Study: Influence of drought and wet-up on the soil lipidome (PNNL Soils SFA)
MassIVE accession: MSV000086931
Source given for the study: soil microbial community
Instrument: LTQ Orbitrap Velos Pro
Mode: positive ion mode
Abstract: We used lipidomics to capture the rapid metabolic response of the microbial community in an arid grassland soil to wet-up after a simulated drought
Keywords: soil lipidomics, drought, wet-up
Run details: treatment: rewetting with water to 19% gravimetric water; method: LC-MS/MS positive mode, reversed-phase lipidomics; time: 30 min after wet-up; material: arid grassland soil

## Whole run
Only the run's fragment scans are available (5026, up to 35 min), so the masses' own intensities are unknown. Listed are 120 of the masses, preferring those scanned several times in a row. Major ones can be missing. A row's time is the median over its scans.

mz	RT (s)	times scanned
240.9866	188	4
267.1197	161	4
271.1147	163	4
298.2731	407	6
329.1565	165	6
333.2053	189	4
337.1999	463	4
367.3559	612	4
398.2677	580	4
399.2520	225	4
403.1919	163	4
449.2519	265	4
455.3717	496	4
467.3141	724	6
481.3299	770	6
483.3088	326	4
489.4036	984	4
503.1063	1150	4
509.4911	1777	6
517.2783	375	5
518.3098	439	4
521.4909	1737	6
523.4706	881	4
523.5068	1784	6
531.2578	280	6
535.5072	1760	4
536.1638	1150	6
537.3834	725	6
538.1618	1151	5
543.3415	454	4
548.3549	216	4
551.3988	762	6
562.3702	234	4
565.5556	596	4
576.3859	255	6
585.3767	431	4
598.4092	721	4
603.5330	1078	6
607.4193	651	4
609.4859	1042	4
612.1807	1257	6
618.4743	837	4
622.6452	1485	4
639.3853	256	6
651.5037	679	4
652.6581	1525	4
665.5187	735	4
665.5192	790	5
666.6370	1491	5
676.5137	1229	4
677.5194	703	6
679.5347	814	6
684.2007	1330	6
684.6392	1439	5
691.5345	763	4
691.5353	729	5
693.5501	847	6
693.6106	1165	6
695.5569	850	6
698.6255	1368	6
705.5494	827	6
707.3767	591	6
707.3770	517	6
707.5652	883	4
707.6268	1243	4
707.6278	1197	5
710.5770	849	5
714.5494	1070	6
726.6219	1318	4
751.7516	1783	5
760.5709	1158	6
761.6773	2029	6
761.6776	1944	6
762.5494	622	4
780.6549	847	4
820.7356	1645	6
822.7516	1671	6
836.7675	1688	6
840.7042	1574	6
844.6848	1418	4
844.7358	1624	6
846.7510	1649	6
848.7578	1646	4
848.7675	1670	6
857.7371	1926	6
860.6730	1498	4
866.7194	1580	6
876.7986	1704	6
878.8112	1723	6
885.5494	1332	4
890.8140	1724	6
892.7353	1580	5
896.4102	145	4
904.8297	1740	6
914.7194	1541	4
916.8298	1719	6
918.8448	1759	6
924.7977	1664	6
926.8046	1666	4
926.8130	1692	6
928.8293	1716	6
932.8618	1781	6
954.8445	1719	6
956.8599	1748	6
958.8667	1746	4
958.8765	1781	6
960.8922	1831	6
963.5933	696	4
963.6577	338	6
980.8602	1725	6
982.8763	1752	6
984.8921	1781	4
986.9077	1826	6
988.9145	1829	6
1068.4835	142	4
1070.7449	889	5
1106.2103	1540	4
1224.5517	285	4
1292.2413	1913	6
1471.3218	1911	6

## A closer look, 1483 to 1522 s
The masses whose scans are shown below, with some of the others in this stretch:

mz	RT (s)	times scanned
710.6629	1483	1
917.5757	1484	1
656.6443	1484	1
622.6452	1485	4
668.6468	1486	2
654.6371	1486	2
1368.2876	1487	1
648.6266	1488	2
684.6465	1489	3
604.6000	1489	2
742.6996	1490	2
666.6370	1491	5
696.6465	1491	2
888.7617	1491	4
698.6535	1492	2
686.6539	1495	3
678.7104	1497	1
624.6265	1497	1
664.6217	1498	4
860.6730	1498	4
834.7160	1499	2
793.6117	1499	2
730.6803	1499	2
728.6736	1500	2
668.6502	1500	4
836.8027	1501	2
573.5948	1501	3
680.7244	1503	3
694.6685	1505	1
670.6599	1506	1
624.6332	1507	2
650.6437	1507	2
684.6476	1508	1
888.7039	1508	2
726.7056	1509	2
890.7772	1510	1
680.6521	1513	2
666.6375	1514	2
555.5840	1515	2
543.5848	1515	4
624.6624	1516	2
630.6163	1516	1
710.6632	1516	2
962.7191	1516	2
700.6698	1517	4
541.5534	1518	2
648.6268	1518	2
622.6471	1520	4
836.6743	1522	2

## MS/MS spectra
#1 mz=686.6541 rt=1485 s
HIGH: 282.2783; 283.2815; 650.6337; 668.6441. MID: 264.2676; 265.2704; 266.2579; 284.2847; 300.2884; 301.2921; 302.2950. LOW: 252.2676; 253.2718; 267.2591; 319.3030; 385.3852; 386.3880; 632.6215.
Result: Tentative composition C42H86NO5+. What was isolated is the M+2 isotope of that ion.

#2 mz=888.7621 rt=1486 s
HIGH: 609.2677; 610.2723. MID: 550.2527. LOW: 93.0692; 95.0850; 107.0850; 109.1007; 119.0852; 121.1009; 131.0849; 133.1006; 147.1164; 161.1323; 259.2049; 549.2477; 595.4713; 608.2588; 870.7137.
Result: Tentative composition C55H102NO7+. Some main peaks are unassigned, so the spectrum may be mixed.

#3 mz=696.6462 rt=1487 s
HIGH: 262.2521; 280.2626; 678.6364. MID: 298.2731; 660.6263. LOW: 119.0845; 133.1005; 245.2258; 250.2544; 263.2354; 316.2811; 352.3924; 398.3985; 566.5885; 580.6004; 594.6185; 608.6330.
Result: Likely formula C43H85NO5 ([M+H]+, ion C43H86NO5+). (p = 0.98).
Peaks:
119.0845 C9H11+
133.1005 C10H13+
245.2258 C18H29+
262.2521 C18H32N+
263.2354 C18H31O+
280.2626 C18H34NO+
298.2731 C18H36NO2+
352.3924 C24H50N+
398.3985 C25H52NO2+
580.6004 C38H78NO2+
594.6185 C39H80NO2+
608.6330 C40H82NO2+ loss of C3H4O3
660.6263 C43H82NO3+ loss of 2 H2O
678.6364 C43H84NO4+ loss of H2O

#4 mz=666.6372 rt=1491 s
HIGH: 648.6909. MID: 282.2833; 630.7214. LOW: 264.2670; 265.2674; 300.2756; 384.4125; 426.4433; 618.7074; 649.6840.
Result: Tentative composition C42H84NO4+. Some main peaks are unassigned, so the spectrum may be mixed.

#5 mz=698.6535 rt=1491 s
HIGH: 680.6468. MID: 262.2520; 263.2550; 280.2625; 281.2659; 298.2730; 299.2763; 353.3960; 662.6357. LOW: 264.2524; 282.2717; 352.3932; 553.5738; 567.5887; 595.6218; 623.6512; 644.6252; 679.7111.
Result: Tentative composition C43H86NO5+. What was isolated is the M+2 isotope of that ion.

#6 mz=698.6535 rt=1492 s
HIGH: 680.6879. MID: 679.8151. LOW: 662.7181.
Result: Tentative composition C43H86NO5+. What was isolated is the M+2 isotope of that ion.

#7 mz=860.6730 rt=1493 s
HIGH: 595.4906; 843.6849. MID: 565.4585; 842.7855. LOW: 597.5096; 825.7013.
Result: Tentative composition C55H90NO6+.
Peaks:
565.4585 C38H61O3+
595.4906 C36H67O6+

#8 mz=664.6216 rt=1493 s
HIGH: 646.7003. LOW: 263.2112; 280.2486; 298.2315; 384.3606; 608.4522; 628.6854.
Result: Ion formula C42H82NO4+; adduct and structure open. This scan alone may not settle the call.

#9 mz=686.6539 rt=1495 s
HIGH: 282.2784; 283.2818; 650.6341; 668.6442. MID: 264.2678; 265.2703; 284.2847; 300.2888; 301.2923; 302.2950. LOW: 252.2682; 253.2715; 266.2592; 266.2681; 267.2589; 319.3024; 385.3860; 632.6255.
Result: Tentative composition C42H86NO5+. What was isolated is the M+2 isotope of that ion.

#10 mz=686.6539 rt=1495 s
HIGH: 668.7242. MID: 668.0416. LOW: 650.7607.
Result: Ion formula C42H86NO5+; adduct and structure open. What was isolated is the M+2 isotope of that ion.

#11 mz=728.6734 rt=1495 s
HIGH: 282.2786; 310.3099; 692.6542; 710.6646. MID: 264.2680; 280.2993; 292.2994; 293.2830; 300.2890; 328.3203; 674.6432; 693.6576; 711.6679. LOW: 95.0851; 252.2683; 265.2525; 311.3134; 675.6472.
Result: Tentatively the lipid Cer 44:0;O5 (C44H89NO6, [M+H]+). (p = 0.56).
Peaks:
95.0851 C7H11+
252.2683 C17H34N+
264.2680 C18H34N+
265.2525 C18H33O+
280.2993 C19H38N+
282.2786 C18H36NO+
292.2994 C20H38N+
293.2830 C20H37O+
300.2890 C18H38NO2+
310.3099 C20H40NO+
328.3203 C20H42NO2+
674.6432 C44H84NO3+ loss of 3 H2O
692.6542 C44H86NO4+ loss of 2 H2O
710.6646 C44H88NO5+ loss of H2O

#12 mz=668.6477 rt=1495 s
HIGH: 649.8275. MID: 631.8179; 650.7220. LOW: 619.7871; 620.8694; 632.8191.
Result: Reads as inorganic or metal-containing ion. (p = 0.65)

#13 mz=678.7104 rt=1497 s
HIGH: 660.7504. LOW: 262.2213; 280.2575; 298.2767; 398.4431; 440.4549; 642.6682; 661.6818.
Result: Reads as inorganic or metal-containing ion. This scan alone may not settle the call. (p = 0.76)

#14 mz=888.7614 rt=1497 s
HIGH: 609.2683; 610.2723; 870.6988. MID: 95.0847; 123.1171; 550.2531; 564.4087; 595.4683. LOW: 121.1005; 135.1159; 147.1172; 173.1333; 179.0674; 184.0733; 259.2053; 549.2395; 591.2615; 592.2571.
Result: Tentative composition C55H102NO7+.

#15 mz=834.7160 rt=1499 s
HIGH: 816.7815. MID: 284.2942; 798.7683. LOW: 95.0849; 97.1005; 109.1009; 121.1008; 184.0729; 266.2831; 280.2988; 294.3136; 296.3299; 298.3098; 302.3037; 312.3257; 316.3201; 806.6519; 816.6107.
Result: Small ions: 121.1008 C9H13+, 109.1009 C8H13+, 97.1005 C7H13+, 95.0849 C7H11+.

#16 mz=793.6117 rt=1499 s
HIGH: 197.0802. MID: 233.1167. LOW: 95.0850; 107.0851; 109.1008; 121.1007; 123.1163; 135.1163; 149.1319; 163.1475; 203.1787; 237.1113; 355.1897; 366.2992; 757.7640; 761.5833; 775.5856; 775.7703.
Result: Losses from the precursor: CH4O to 761.5833. Small ions: 163.1475 C12H19+, 149.1319 C11H17+, 135.1163 C10H15+, 123.1163 C9H15+, 121.1007 C9H13+, 109.1008 C8H13+, 107.0851 C8H11+, 95.0850 C7H11+.

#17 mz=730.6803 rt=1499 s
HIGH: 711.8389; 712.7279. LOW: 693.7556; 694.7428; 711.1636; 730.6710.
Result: Tentative composition C44H90NO6+. What was isolated is the M+2 isotope of that ion.

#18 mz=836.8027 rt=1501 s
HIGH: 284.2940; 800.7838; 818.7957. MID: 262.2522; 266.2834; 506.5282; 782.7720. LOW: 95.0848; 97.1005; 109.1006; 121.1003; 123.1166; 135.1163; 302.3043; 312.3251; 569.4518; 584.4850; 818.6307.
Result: Likely the lipid Cer 53:1;O4 (C53H105NO5, [M+H]+). (p = 0.86).
Peaks:
95.0848 C7H11+
97.1005 C7H13+
109.1006 C8H13+
121.1003 C9H13+
123.1166 C9H15+
135.1163 C10H15+
262.2522 C18H32N+
266.2834 C18H36N+
284.2940 C18H38NO+
302.3043 C18H40NO2+
312.3251 C20H42NO+
506.5282 C34H68NO+
782.7720 C53H100NO2+ loss of 3 H2O
800.7838 C53H102NO3+ loss of 2 H2O
818.7957 C53H104NO4+ loss of H2O

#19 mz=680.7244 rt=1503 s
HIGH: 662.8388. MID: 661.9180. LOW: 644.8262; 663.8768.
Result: Reads as inorganic or metal-containing ion. (p = 0.65)

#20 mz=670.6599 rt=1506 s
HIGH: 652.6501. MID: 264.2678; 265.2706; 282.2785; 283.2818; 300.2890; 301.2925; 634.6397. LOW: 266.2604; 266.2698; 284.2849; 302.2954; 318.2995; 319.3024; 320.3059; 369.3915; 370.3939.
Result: Ion formula C42H86NO4+; adduct and structure open. What was isolated is the M+2 isotope of that ion.

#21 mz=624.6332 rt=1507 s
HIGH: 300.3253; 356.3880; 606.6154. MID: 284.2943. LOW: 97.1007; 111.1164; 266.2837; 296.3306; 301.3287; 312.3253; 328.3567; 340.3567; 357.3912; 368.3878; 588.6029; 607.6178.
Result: Small ions: 111.1164 C8H15+, 97.1007 C7H13+.

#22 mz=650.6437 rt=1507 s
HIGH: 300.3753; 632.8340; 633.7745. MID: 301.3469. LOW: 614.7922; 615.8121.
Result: Reads as inorganic or metal-containing ion. (p = 0.65)

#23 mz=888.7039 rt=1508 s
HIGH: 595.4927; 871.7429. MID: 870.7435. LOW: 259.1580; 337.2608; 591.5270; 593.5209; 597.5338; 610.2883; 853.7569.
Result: Tentative composition C57H94NO6+.

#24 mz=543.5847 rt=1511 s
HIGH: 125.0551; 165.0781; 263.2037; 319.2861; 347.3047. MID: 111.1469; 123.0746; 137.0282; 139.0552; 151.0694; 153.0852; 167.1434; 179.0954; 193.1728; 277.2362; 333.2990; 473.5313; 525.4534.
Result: Tentative composition C39H75+. This scan alone may not settle the call. Some main peaks are unassigned, so the spectrum may be mixed.

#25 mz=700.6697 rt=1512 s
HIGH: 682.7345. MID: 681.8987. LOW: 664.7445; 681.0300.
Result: Tentative composition C43H88NO5+. What was isolated is the M+2 isotope of that ion.

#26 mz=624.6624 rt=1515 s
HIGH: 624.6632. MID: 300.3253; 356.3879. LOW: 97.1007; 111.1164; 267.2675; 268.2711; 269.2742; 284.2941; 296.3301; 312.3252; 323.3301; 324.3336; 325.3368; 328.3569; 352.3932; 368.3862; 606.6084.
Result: Tentative composition C41H86NO2+. This scan alone may not settle the call. (p = 0.70).
Peaks:
97.1007 C7H13+
111.1164 C8H15+
267.2675 C18H35O+
284.2941 C18H38NO+
296.3301 C20H42N+
300.3253 C19H42NO+
312.3252 C20H42NO+
323.3301 C22H43O+
328.3569 C21H46NO+
352.3932 C24H50N+
356.3879 C23H50NO+
368.3862 C24H50NO+
624.6632 C41H86NO2+ precursor

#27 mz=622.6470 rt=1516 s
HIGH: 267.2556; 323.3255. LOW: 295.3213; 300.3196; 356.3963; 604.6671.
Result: Tentative composition C41H84NO2+. This scan alone may not settle the call. Some main peaks are unassigned, so the spectrum may be mixed.

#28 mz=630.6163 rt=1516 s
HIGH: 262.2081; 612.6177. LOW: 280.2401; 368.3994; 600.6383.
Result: Tentative composition C42H80NO2+. This scan alone may not settle the call. Some main peaks are unassigned, so the spectrum may be mixed.

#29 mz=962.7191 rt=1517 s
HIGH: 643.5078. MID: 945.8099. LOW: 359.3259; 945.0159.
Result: Tentative composition C63H96NO6+.
Peaks:
643.5078 C44H67O3+

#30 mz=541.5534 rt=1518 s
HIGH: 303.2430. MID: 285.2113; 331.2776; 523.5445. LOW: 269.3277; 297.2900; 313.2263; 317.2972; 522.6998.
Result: Tentative composition C35H73O3+. Some main peaks are unassigned, so the spectrum may be mixed.

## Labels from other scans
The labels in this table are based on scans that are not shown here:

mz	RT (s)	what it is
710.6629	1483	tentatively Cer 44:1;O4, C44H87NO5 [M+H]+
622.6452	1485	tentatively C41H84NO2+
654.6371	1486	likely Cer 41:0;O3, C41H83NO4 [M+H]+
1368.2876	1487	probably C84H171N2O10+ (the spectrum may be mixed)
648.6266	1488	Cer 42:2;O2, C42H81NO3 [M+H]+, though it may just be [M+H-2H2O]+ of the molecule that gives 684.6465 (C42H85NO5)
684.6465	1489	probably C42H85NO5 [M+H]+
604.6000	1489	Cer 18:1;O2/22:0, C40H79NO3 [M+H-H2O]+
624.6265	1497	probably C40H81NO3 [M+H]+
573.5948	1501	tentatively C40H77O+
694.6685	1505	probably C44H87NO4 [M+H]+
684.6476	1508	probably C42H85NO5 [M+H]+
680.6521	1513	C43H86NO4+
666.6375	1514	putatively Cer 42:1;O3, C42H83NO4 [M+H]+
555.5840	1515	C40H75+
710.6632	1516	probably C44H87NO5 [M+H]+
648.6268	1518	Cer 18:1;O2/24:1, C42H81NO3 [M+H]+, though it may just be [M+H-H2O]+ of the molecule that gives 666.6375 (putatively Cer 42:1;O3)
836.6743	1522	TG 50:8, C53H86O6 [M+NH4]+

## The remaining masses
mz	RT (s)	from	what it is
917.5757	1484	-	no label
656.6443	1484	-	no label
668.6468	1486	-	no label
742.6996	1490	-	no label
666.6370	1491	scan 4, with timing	probably [M+H-H2O]+ of the molecule that gives 684.6465 (C42H85NO5)
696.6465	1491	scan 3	probably C43H85NO5 [M+H]+
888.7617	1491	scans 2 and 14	tentatively C55H102NO7+ (the spectrum may be mixed)
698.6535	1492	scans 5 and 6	perhaps an isotope peak of C43H86NO5+
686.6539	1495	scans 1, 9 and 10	perhaps an isotope peak of C42H86NO5+
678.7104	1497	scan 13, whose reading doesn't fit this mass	no label
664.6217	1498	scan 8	probably C42H82NO4+
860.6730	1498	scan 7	tentatively C55H90NO6+
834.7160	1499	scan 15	no label
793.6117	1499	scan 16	no label
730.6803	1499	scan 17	perhaps an isotope peak of C44H90NO6+
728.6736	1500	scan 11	tentatively Cer 44:0;O5, C44H89NO6 [M+H]+
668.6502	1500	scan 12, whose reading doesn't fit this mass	no label
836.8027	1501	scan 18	likely Cer 53:1;O4, C53H105NO5 [M+H]+
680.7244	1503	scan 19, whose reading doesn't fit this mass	no label
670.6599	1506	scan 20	perhaps an isotope peak of C42H86NO4+
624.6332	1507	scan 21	no label
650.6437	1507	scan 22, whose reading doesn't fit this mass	no label
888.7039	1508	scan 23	tentatively C57H94NO6+
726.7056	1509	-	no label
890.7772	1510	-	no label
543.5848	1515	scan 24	tentatively C39H75+ (the spectrum may be mixed)
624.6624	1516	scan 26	tentatively C41H86NO2+
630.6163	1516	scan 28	tentatively C42H80NO2+ (the spectrum may be mixed)
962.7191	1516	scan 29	tentatively C63H96NO6+
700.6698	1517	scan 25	perhaps an isotope peak of C43H88NO5+
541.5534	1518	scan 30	tentatively C35H73O3+ (the spectrum may be mixed)
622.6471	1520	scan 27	tentatively C41H84NO2+ (the spectrum may be mixed)

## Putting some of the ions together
- At 1489 s, 2 masses probably come from one molecule, C42H85NO5: 684.6465 [M+H]+ and 666.6370 [M+H-H2O]+.